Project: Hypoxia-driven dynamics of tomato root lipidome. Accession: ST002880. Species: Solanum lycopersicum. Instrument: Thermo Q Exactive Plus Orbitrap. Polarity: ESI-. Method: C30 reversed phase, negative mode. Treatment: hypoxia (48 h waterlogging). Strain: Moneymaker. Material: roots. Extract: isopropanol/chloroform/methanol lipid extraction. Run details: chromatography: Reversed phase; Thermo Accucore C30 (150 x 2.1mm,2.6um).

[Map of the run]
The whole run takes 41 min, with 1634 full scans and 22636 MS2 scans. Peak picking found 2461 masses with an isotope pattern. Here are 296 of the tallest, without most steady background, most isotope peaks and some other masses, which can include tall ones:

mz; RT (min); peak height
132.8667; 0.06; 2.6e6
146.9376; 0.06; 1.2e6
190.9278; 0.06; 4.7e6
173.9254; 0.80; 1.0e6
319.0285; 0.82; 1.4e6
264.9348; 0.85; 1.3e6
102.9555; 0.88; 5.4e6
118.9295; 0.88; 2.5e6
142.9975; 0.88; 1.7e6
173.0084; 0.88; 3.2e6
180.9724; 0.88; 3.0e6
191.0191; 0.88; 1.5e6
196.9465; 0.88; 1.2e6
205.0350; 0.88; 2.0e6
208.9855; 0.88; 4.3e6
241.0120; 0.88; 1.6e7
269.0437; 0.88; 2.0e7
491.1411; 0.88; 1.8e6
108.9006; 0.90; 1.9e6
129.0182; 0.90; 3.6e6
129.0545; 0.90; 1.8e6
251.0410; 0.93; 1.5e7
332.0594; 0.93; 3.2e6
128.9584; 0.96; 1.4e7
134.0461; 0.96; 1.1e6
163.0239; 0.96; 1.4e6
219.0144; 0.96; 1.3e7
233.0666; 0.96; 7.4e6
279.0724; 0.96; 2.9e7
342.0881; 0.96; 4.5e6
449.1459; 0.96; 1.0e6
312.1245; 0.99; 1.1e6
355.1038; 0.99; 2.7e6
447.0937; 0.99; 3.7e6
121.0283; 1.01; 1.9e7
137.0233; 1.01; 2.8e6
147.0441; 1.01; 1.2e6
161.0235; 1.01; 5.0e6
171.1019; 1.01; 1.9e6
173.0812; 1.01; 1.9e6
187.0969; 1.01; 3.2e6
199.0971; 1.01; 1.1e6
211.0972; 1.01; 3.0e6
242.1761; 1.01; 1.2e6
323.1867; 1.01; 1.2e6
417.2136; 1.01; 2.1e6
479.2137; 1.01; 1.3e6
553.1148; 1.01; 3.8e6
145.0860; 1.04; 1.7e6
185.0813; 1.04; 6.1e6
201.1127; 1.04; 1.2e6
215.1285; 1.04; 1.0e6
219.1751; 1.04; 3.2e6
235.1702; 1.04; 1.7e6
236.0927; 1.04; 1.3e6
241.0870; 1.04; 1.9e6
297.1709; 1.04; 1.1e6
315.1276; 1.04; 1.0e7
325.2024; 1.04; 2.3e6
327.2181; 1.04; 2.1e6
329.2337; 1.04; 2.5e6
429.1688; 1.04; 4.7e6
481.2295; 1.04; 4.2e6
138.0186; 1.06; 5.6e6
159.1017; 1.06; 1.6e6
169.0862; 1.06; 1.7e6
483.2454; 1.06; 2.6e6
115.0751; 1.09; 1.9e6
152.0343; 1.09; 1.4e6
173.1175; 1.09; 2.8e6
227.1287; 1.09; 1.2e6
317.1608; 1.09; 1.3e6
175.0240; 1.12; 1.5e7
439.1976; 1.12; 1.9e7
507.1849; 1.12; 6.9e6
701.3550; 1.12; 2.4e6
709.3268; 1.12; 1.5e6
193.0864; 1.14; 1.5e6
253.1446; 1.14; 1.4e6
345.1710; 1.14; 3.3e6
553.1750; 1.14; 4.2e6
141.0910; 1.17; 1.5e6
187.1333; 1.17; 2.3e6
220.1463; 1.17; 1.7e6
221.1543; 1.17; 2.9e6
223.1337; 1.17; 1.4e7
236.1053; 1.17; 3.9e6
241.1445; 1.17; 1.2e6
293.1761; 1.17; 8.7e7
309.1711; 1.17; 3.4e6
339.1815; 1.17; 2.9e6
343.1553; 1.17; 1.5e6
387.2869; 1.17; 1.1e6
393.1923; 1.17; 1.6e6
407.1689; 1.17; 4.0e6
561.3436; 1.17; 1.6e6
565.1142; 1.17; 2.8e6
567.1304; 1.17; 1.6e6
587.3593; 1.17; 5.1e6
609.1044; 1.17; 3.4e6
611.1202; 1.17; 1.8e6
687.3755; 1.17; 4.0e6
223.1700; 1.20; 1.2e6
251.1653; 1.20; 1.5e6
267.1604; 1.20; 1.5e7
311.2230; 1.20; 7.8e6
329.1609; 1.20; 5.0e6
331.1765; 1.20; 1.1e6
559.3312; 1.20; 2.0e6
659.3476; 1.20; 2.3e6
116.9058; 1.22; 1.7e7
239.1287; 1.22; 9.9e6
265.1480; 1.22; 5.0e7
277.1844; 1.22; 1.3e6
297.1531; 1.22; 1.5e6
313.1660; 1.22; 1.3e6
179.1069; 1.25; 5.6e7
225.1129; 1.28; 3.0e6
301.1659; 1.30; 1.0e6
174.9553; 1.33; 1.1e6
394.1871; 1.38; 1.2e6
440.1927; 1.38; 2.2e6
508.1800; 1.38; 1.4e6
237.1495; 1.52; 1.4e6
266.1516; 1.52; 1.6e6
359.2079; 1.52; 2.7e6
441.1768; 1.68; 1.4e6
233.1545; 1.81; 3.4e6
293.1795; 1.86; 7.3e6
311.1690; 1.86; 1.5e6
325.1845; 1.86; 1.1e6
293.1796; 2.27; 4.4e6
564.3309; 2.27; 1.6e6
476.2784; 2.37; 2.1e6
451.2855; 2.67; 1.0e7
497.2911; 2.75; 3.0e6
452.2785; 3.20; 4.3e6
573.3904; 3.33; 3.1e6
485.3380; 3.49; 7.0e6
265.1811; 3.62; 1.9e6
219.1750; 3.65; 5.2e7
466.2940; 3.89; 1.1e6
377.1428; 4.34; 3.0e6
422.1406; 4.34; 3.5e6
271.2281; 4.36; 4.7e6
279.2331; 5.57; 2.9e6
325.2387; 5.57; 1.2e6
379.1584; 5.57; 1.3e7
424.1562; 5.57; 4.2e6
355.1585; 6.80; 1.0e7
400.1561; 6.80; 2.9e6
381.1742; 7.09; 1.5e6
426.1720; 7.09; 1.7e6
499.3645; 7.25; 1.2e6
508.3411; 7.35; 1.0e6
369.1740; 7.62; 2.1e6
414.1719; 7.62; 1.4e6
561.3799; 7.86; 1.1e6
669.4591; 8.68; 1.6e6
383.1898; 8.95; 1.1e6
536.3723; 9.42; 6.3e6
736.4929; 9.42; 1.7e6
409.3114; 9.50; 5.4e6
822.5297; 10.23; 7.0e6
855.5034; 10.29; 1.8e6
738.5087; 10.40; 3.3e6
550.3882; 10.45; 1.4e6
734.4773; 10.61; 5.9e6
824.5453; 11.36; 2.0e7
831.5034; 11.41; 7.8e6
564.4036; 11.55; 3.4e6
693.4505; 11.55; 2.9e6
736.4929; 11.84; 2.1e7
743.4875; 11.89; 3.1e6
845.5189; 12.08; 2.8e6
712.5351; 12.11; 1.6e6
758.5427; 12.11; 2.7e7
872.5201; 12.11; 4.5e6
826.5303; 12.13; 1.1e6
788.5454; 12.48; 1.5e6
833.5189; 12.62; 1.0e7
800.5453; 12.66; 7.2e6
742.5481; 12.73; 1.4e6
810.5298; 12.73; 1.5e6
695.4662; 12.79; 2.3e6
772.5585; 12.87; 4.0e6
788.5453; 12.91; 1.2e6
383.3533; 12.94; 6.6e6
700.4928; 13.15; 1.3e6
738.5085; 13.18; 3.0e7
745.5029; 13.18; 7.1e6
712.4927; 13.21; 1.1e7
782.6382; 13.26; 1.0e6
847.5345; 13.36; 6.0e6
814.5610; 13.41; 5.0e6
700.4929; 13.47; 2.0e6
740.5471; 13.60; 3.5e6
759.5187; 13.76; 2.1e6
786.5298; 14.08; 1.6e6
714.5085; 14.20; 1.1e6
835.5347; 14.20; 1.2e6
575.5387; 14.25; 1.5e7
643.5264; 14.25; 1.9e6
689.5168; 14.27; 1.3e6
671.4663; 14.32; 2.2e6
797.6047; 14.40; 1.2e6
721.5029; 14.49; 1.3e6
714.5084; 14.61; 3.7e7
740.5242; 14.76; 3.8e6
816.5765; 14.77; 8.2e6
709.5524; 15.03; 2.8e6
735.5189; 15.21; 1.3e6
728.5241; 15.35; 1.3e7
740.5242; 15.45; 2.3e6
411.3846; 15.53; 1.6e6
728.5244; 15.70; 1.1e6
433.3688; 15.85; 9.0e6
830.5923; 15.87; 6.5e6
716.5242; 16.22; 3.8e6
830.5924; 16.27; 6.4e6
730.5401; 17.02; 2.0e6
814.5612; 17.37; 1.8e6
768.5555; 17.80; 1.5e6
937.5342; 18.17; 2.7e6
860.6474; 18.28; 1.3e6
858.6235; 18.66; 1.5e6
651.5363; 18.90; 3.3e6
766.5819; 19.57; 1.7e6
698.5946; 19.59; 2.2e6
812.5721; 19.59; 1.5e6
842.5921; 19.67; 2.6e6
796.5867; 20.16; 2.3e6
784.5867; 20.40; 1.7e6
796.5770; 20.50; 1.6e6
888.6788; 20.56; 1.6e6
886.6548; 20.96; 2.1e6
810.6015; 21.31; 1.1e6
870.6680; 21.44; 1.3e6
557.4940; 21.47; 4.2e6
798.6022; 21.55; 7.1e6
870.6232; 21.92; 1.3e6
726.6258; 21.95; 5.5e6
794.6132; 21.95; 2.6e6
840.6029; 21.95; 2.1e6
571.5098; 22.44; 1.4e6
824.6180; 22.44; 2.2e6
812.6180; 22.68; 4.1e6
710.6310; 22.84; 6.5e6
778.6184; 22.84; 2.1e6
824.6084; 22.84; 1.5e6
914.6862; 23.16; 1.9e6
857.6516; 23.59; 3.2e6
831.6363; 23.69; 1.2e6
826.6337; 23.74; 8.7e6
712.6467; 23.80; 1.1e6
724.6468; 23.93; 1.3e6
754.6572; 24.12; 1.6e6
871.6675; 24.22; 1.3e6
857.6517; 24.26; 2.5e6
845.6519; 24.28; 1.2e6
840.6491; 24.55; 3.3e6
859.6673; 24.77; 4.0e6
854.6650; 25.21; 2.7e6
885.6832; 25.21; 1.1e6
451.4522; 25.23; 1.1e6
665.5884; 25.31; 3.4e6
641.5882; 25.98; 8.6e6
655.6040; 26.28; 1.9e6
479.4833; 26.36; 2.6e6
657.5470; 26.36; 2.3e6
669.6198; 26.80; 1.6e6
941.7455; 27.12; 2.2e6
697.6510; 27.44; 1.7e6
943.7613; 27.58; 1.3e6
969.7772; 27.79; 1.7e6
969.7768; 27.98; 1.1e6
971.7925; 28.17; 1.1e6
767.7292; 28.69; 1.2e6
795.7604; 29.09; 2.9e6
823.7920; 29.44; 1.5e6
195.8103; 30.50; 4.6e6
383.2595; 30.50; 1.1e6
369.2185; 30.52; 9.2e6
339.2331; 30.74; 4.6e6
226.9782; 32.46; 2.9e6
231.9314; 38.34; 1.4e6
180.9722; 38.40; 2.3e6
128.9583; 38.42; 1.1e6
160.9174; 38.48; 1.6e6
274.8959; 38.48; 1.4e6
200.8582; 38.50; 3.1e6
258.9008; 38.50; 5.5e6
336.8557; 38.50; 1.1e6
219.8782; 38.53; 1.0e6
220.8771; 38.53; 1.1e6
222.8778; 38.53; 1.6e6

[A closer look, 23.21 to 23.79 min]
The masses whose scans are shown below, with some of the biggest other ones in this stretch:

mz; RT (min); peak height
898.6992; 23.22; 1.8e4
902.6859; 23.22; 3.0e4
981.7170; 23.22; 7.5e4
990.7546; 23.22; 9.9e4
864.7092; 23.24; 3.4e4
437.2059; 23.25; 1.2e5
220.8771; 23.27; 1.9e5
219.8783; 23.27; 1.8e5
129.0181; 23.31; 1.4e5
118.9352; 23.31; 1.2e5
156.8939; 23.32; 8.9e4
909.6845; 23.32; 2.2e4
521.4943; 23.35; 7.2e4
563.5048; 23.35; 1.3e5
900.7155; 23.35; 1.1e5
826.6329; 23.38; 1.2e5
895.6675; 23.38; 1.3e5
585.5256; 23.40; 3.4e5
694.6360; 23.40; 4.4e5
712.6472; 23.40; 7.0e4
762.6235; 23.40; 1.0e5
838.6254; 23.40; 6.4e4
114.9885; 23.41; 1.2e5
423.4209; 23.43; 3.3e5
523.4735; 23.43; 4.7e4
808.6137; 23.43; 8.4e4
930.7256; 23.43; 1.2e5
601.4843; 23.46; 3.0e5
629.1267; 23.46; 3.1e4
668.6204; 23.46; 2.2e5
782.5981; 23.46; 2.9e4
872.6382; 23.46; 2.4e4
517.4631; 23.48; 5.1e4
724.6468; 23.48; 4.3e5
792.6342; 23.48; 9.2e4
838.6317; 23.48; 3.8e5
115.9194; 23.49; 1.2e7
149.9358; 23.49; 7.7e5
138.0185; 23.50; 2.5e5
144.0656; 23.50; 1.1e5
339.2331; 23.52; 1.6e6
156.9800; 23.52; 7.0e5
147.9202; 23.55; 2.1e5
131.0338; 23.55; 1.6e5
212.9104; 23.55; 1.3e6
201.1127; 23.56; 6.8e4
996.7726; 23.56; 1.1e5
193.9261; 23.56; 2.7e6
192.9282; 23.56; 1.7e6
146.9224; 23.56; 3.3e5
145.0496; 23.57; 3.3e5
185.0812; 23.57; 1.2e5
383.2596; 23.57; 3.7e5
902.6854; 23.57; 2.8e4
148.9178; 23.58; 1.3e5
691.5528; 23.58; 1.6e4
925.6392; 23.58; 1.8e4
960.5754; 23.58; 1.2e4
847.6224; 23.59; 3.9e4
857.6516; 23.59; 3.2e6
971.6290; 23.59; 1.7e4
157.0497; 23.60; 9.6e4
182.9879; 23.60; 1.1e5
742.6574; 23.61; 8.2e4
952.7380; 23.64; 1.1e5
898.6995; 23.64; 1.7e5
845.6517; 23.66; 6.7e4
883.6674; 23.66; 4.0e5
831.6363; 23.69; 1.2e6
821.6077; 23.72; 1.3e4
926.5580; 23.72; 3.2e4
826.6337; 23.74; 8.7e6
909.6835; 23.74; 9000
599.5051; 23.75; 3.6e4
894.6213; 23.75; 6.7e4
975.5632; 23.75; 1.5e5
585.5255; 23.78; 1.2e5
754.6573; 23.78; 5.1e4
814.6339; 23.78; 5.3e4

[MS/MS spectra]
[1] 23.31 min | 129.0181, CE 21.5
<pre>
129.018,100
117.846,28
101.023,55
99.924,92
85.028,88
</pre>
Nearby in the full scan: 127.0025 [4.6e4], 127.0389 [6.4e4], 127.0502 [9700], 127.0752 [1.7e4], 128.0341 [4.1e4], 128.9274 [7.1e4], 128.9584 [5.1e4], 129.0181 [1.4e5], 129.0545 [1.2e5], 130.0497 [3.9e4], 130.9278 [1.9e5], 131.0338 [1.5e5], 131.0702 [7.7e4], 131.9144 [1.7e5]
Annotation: Likely inorganic or metal-containing ion. This scan alone may not settle the call. The spectrum may be mixed.

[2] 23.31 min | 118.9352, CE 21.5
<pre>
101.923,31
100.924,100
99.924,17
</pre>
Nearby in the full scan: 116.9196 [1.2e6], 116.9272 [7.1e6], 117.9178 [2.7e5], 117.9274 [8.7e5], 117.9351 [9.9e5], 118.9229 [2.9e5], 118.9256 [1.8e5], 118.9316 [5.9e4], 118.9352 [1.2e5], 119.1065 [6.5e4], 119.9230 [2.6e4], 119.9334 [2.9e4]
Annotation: Likely inorganic or metal-containing ion. This scan alone may not settle the call. The spectrum may be mixed.

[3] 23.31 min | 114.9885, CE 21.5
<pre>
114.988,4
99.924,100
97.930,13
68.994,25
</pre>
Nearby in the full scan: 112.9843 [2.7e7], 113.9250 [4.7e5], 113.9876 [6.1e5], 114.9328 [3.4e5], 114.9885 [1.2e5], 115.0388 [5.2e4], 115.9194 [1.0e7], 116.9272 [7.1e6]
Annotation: Likely inorganic or metal-containing ion. This scan alone may not settle the call. The spectrum may be mixed.

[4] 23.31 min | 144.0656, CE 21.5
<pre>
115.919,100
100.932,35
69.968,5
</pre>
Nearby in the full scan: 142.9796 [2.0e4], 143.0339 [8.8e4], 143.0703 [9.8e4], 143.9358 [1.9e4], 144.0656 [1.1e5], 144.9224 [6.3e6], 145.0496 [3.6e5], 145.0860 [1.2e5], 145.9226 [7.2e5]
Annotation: Likely inorganic or metal-containing ion.

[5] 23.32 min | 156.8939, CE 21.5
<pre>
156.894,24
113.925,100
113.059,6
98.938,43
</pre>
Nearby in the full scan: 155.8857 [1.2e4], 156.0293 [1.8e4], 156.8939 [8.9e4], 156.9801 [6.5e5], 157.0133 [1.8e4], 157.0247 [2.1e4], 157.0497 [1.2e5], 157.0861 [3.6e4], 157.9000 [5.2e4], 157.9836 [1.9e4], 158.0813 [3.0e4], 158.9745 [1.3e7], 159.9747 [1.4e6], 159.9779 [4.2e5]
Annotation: Likely inorganic or metal-containing ion. The spectrum may be mixed.

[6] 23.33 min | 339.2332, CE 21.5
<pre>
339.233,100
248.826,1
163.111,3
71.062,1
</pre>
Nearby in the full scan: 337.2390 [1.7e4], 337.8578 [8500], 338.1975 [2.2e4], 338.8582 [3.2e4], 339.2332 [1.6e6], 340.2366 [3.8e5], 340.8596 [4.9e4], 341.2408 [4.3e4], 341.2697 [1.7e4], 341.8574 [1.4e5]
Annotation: Best ion formula, uncertain: C23H31O2-.

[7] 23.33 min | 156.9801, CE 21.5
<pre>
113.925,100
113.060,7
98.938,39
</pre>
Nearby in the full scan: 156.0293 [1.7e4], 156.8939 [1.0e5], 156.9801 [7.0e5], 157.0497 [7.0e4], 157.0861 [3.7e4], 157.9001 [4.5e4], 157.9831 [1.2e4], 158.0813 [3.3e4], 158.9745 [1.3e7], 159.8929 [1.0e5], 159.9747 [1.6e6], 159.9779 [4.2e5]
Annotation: Likely inorganic or metal-containing ion.

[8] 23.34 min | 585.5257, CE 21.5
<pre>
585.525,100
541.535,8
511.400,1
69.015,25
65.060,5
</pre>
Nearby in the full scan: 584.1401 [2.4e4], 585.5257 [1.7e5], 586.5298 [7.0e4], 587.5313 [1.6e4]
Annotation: Best ion formula, uncertain: C39H69O3-. This scan alone may not settle the call.

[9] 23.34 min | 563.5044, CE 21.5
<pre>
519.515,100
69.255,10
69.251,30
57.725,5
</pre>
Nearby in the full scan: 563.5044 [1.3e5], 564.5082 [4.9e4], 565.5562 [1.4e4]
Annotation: Ion formula C36H67O4-; adduct and structure open. This scan alone may not settle the call.
Annotated peaks: m/z 519.515 C35H67O2- (CO2 lost)

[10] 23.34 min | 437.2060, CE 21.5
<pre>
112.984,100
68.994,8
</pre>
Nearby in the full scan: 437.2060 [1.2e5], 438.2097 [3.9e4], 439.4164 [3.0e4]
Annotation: Best ion formula, uncertain: C23H30N2NaO5-. Another ion of the same compound would help confirm this.

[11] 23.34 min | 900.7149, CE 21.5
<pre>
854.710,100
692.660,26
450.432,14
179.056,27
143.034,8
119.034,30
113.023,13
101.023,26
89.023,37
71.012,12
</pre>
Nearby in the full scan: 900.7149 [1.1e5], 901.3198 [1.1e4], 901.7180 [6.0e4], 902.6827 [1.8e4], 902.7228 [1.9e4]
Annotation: Ion formula C51H98NO11-; adduct and structure open.

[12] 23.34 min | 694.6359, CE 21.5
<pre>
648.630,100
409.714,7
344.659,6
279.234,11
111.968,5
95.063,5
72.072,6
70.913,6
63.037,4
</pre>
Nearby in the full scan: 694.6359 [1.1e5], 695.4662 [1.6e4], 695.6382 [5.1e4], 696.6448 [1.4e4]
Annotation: Ion formula C43H84NO5-; adduct and structure open. This scan alone may not settle the call.
Annotated peaks: m/z 648.630 C42H82NO3- (CH2O2 lost)

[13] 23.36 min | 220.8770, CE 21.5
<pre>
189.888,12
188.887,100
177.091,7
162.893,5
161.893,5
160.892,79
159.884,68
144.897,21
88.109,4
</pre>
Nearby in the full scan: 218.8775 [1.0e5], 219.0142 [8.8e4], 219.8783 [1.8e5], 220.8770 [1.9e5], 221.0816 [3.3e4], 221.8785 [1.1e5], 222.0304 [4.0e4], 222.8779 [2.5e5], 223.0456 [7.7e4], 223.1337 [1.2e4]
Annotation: Likely inorganic or metal-containing ion.

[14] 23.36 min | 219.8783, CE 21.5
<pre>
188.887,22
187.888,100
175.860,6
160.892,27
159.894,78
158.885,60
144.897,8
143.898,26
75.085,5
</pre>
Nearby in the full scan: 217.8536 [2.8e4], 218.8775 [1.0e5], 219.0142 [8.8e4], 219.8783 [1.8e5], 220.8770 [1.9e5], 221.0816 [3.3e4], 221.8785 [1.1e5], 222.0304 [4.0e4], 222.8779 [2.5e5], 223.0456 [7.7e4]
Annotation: Likely inorganic or metal-containing ion.

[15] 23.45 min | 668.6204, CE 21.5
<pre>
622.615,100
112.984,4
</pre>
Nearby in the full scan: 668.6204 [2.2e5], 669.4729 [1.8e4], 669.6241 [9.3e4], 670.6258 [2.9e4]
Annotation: Ion formula C41H82NO5-; adduct and structure open.
Annotated peaks: m/z 622.615 C40H80NO3- (CH2O2 lost)

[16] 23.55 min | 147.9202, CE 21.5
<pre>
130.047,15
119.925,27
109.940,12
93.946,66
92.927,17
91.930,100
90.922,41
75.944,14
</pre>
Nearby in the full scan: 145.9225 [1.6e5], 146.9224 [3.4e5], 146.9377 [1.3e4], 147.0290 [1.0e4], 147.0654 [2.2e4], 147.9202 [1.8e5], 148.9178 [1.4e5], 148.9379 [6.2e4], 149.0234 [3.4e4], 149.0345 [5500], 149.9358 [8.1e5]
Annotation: Likely inorganic or metal-containing ion.

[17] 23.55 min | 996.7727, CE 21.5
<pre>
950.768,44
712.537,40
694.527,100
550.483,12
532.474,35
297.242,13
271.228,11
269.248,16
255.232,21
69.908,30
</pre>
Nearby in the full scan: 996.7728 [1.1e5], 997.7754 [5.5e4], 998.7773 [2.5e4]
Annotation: Ion formula C57H106NO12-; adduct and structure open.
Annotated peaks: m/z 950.768 C56H104NO10- (CH2O2 lost); m/z 712.537 C40H74NO9-; m/z 694.527 C40H72NO8-; m/z 550.483 C34H64NO4-; m/z 271.228 C16H31O3-; m/z 269.248 C17H33O2-; m/z 255.232 C16H31O2-

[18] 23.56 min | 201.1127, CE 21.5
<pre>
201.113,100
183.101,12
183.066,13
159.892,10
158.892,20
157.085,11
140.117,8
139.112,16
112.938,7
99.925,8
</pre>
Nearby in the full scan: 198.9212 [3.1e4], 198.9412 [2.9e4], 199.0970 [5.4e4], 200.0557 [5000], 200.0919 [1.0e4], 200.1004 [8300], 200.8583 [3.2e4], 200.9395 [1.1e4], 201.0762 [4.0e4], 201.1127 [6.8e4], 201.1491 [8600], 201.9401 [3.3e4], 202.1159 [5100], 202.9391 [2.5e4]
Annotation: Ion formula C10H17O4-; adduct and structure open. The spectrum may be mixed.

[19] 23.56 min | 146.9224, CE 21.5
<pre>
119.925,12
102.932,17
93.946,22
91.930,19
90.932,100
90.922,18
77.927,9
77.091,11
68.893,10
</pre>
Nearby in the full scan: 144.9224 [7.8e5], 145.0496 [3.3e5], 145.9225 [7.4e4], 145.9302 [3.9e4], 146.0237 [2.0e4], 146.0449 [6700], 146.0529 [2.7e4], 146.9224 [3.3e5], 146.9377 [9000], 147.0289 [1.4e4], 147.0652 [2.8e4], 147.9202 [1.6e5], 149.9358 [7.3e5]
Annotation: Likely inorganic or metal-containing ion.

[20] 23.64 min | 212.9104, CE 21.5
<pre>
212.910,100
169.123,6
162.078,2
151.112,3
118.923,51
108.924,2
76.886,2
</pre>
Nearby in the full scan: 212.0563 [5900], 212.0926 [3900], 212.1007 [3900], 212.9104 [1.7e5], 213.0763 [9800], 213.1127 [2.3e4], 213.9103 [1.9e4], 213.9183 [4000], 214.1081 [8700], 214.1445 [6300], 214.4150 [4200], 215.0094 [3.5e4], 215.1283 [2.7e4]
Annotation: Likely inorganic or metal-containing ion. This scan alone may not settle the call.

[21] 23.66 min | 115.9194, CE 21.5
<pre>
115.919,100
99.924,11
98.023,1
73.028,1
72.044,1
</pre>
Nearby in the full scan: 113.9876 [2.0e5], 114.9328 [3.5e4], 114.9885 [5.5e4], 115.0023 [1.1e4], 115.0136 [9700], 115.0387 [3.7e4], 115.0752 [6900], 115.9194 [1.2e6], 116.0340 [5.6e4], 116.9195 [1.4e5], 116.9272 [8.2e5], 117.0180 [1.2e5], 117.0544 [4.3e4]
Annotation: Likely inorganic or metal-containing ion.

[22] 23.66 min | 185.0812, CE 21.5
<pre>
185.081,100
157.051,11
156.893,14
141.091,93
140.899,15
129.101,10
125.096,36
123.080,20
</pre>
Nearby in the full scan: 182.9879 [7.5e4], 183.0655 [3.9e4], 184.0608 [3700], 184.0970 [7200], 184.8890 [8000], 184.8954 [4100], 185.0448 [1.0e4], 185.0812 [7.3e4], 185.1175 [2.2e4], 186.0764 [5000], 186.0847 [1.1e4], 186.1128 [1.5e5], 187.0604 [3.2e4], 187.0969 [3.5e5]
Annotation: Neutral losses: C2H4 to 157.051, CO2 to 141.091.

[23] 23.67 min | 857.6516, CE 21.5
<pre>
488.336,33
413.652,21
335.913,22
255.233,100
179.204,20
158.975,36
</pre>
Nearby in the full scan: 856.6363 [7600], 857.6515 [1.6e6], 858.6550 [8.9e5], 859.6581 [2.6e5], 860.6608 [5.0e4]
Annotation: Best ion formula, uncertain: C52H89O9-.
Annotated peaks: m/z 255.233 C16H31O2-
Candidates for C51H88O7 [M+HCOO]-, with the chance of each: 16:0-Glc-Stigmasterol, CCCCCCCCCCCCCCCC(=O)OCC1OC(OC2CCC3(C)C(=CCC4C3CCC3(C)C(C(C)C=CC(CC)C(C)C)CCC43)C2)C(O)C(O)C1O, p=19%; something else, p=81%

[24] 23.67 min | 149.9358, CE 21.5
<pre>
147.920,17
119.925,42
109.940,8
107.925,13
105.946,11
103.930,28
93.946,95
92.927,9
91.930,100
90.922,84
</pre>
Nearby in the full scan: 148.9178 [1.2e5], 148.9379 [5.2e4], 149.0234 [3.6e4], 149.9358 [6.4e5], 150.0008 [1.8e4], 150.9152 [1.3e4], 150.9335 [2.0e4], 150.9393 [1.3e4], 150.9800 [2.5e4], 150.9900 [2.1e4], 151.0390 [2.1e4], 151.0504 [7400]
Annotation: Likely inorganic or metal-containing ion.

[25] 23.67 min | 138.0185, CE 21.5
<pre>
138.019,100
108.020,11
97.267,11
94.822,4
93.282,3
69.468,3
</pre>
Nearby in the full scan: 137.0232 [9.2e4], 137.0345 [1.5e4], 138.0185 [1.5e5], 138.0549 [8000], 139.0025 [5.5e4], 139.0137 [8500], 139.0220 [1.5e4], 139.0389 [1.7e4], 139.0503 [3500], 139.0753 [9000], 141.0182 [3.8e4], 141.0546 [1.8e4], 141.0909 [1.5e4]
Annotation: Likely inorganic or metal-containing ion. This scan alone may not settle the call.

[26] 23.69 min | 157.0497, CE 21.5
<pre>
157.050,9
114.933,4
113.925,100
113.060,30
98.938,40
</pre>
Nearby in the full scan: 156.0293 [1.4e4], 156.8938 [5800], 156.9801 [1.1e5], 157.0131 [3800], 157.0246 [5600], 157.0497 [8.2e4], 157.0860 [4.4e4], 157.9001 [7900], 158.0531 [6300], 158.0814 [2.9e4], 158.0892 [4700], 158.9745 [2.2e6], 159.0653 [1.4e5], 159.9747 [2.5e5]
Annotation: Likely inorganic or metal-containing ion. The spectrum may be mixed.

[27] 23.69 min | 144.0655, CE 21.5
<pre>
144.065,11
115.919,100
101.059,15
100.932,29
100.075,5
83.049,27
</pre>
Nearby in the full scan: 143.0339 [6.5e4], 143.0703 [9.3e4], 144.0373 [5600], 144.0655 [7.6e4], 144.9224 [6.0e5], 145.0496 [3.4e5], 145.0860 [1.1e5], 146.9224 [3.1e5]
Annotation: Likely inorganic or metal-containing ion.

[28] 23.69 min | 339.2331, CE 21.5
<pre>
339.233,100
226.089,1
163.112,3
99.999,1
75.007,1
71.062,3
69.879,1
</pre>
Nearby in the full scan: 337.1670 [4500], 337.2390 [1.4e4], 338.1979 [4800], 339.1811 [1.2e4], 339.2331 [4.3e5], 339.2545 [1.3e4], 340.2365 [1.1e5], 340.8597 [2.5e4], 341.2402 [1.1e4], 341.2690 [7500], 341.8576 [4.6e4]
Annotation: [M-H]- of C23H32O2; a weak lead is 2,2`-Methylenebis(6-tert-butyl-p-cresol), Cc1cc(Cc2cc(C)cc(C(C)(C)C)c2O)c(O)c(C(C)(C)C)c1 or something close to it.

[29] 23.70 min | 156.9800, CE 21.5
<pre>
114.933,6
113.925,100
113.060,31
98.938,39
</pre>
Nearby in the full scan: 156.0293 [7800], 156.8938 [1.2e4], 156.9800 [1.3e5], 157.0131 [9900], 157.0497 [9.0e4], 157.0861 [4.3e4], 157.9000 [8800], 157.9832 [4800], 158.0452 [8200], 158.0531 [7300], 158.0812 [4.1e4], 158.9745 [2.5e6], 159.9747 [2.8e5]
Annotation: Likely inorganic or metal-containing ion. The spectrum may be mixed.

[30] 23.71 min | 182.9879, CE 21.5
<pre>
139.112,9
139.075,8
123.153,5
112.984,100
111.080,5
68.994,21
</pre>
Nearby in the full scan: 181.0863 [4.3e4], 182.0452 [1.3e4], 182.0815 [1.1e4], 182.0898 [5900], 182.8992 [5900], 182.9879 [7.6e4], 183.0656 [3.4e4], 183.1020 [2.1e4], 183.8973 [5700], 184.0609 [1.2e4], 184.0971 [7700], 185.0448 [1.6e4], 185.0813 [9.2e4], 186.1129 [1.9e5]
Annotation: Likely inorganic or metal-containing ion. This scan alone may not settle the call.

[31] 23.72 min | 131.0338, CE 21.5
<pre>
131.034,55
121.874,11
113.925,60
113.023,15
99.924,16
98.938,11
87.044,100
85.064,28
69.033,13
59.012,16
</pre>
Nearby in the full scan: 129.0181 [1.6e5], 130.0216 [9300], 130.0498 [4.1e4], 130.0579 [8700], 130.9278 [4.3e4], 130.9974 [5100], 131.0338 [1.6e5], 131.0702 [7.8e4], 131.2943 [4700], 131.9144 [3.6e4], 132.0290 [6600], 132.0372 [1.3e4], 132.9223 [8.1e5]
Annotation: Neutral losses: H2O to 113.023, CO2 to 87.044.

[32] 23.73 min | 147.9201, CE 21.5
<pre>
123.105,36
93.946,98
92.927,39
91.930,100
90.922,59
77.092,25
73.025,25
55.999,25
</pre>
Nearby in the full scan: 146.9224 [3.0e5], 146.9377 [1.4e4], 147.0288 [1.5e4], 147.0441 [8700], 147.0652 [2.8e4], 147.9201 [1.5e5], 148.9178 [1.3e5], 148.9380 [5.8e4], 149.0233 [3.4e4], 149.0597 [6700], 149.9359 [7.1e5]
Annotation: Likely inorganic or metal-containing ion.

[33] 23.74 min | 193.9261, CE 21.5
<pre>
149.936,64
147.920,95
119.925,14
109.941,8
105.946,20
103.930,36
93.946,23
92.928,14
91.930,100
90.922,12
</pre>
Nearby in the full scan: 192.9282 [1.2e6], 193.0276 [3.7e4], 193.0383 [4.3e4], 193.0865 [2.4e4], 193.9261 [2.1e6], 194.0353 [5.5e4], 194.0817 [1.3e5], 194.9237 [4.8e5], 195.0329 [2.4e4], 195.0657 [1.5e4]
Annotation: Likely inorganic or metal-containing ion.

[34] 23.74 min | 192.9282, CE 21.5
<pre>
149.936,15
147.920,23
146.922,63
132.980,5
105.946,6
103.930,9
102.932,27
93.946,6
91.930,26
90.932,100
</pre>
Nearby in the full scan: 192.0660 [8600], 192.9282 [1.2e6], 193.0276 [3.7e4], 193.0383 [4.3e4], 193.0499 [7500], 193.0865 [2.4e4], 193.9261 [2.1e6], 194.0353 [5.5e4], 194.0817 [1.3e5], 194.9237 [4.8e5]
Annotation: Likely inorganic or metal-containing ion.

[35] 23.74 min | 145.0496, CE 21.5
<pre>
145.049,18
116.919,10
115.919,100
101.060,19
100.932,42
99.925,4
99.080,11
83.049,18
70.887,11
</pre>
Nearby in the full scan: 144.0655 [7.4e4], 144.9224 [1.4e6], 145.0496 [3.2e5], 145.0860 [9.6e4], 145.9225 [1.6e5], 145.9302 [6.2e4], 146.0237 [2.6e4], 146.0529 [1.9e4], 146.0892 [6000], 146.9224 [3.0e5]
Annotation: Likely inorganic or metal-containing ion. The spectrum may be mixed.

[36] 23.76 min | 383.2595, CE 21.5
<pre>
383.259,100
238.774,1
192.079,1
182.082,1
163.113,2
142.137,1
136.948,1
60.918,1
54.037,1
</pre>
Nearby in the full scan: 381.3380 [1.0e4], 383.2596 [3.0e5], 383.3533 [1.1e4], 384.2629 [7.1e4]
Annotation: Best ion formula, uncertain: C25H35O3-.

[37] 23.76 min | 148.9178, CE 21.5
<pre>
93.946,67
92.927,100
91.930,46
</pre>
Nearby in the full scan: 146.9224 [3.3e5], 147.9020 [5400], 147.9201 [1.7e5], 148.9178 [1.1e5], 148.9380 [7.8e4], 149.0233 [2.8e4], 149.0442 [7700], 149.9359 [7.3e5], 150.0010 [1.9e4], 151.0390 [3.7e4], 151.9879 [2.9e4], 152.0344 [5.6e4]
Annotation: Likely inorganic or metal-containing ion. This scan alone may not settle the call. The spectrum may be mixed.

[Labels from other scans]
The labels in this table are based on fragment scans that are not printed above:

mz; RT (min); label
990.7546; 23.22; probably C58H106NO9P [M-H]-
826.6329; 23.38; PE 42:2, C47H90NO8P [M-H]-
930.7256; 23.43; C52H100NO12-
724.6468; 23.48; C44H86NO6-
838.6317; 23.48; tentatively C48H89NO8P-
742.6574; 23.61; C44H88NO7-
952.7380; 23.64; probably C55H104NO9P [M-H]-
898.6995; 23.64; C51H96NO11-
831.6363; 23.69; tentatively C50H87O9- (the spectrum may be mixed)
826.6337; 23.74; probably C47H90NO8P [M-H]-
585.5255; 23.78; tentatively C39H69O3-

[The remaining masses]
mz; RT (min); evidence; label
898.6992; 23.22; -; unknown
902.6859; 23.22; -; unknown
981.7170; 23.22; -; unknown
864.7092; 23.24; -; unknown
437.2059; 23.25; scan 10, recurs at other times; tentatively C23H30N2NaO5- (perhaps background, or a peak's tail)
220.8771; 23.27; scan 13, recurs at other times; probably an inorganic or metal-containing ion (perhaps background, or a peak's tail)
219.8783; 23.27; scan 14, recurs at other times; probably an inorganic or metal-containing ion (perhaps background, or a peak's tail)
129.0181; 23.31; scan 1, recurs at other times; probably an inorganic or metal-containing ion (perhaps background, or a peak's tail)
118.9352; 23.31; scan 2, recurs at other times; probably an inorganic or metal-containing ion (perhaps background, or a peak's tail)
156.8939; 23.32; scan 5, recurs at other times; probably an inorganic or metal-containing ion (perhaps background, or a peak's tail)
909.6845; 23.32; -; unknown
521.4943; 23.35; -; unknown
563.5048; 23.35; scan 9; probably C36H67O4-
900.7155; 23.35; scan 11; probably C51H98NO11-
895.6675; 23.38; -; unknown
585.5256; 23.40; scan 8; tentatively C39H69O3-
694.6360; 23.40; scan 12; probably C43H84NO5-
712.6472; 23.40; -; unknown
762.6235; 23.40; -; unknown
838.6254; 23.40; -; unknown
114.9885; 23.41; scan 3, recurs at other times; probably an inorganic or metal-containing ion (perhaps background, or a peak's tail)
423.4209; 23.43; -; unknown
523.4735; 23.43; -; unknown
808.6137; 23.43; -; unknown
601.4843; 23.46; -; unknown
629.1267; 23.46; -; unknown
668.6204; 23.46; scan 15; C41H82NO5-
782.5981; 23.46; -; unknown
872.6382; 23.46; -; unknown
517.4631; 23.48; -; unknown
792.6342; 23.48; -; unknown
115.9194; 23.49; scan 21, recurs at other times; probably an inorganic or metal-containing ion (perhaps background, or a peak's tail)
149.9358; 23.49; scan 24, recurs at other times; probably an inorganic or metal-containing ion (perhaps background, or a peak's tail)
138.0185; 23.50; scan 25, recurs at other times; probably an inorganic or metal-containing ion (perhaps background, or a peak's tail)
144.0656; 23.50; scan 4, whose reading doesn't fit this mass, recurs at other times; unknown (perhaps background, or a peak's tail)
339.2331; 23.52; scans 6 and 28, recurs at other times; tentatively 2,2`-Methylenebis(6-tert-butyl-p-cresol) or an isomer, C23H32O2 [M-H]-, usually a lab contaminant (perhaps background, or a peak's tail)
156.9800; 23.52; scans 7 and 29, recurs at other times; probably an inorganic or metal-containing ion (perhaps background, or a peak's tail)
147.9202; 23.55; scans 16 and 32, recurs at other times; probably an inorganic or metal-containing ion (perhaps background, or a peak's tail)
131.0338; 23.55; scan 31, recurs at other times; unknown (perhaps background, or a peak's tail)
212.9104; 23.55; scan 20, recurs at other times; probably an inorganic or metal-containing ion (perhaps background, or a peak's tail)
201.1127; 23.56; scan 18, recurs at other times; probably C10H17O4- (the spectrum may be mixed) (perhaps background, or a peak's tail)
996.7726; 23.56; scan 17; C57H106NO12-
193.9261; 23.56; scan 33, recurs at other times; probably an inorganic or metal-containing ion (perhaps background, or a peak's tail)
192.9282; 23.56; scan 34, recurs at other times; probably an inorganic or metal-containing ion (perhaps background, or a peak's tail)
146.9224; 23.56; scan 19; probably an inorganic or metal-containing ion
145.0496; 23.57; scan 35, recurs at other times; probably an inorganic or metal-containing ion (perhaps background, or a peak's tail)
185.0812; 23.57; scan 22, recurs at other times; unknown (perhaps background, or a peak's tail)
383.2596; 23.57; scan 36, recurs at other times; tentatively C25H35O3- (perhaps background, or a peak's tail)
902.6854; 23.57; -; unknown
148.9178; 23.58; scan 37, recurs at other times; probably an inorganic or metal-containing ion (perhaps background, or a peak's tail)
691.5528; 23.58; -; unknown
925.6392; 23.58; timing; probably [M+HCOO+HCOONa]- of the molecule that gives 857.6516 (tentatively C51H88O7)
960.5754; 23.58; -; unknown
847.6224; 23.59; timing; probably [M+Cl]- of the molecule that gives 857.6516 (tentatively C51H88O7)
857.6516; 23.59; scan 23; tentatively C52H89O9-, which with 847.6224 and 925.6392 fits [M+HCOO]- of C51H88O7
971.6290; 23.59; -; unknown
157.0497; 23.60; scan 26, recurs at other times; probably an inorganic or metal-containing ion (perhaps background, or a peak's tail)
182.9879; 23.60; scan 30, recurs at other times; probably an inorganic or metal-containing ion (perhaps background, or a peak's tail)
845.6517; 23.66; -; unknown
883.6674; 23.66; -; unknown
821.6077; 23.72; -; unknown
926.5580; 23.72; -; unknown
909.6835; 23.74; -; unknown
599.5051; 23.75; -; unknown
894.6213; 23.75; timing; probably [M-H+HCOONa]- of the molecule that gives 826.6337 (C47H90NO8P)
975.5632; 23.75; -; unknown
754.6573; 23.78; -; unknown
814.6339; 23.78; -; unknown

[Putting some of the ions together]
- At 23.59 min, 3 masses probably come from one molecule, C51H88O7: 857.6516 [M+HCOO]-, 847.6224 [M+Cl]- and 925.6392 [M+HCOO+HCOONa]-.
- At 23.74 min, 2 masses probably come from one molecule, C47H90NO8P: 826.6337 [M-H]- and 894.6213 [M-H+HCOONa]-.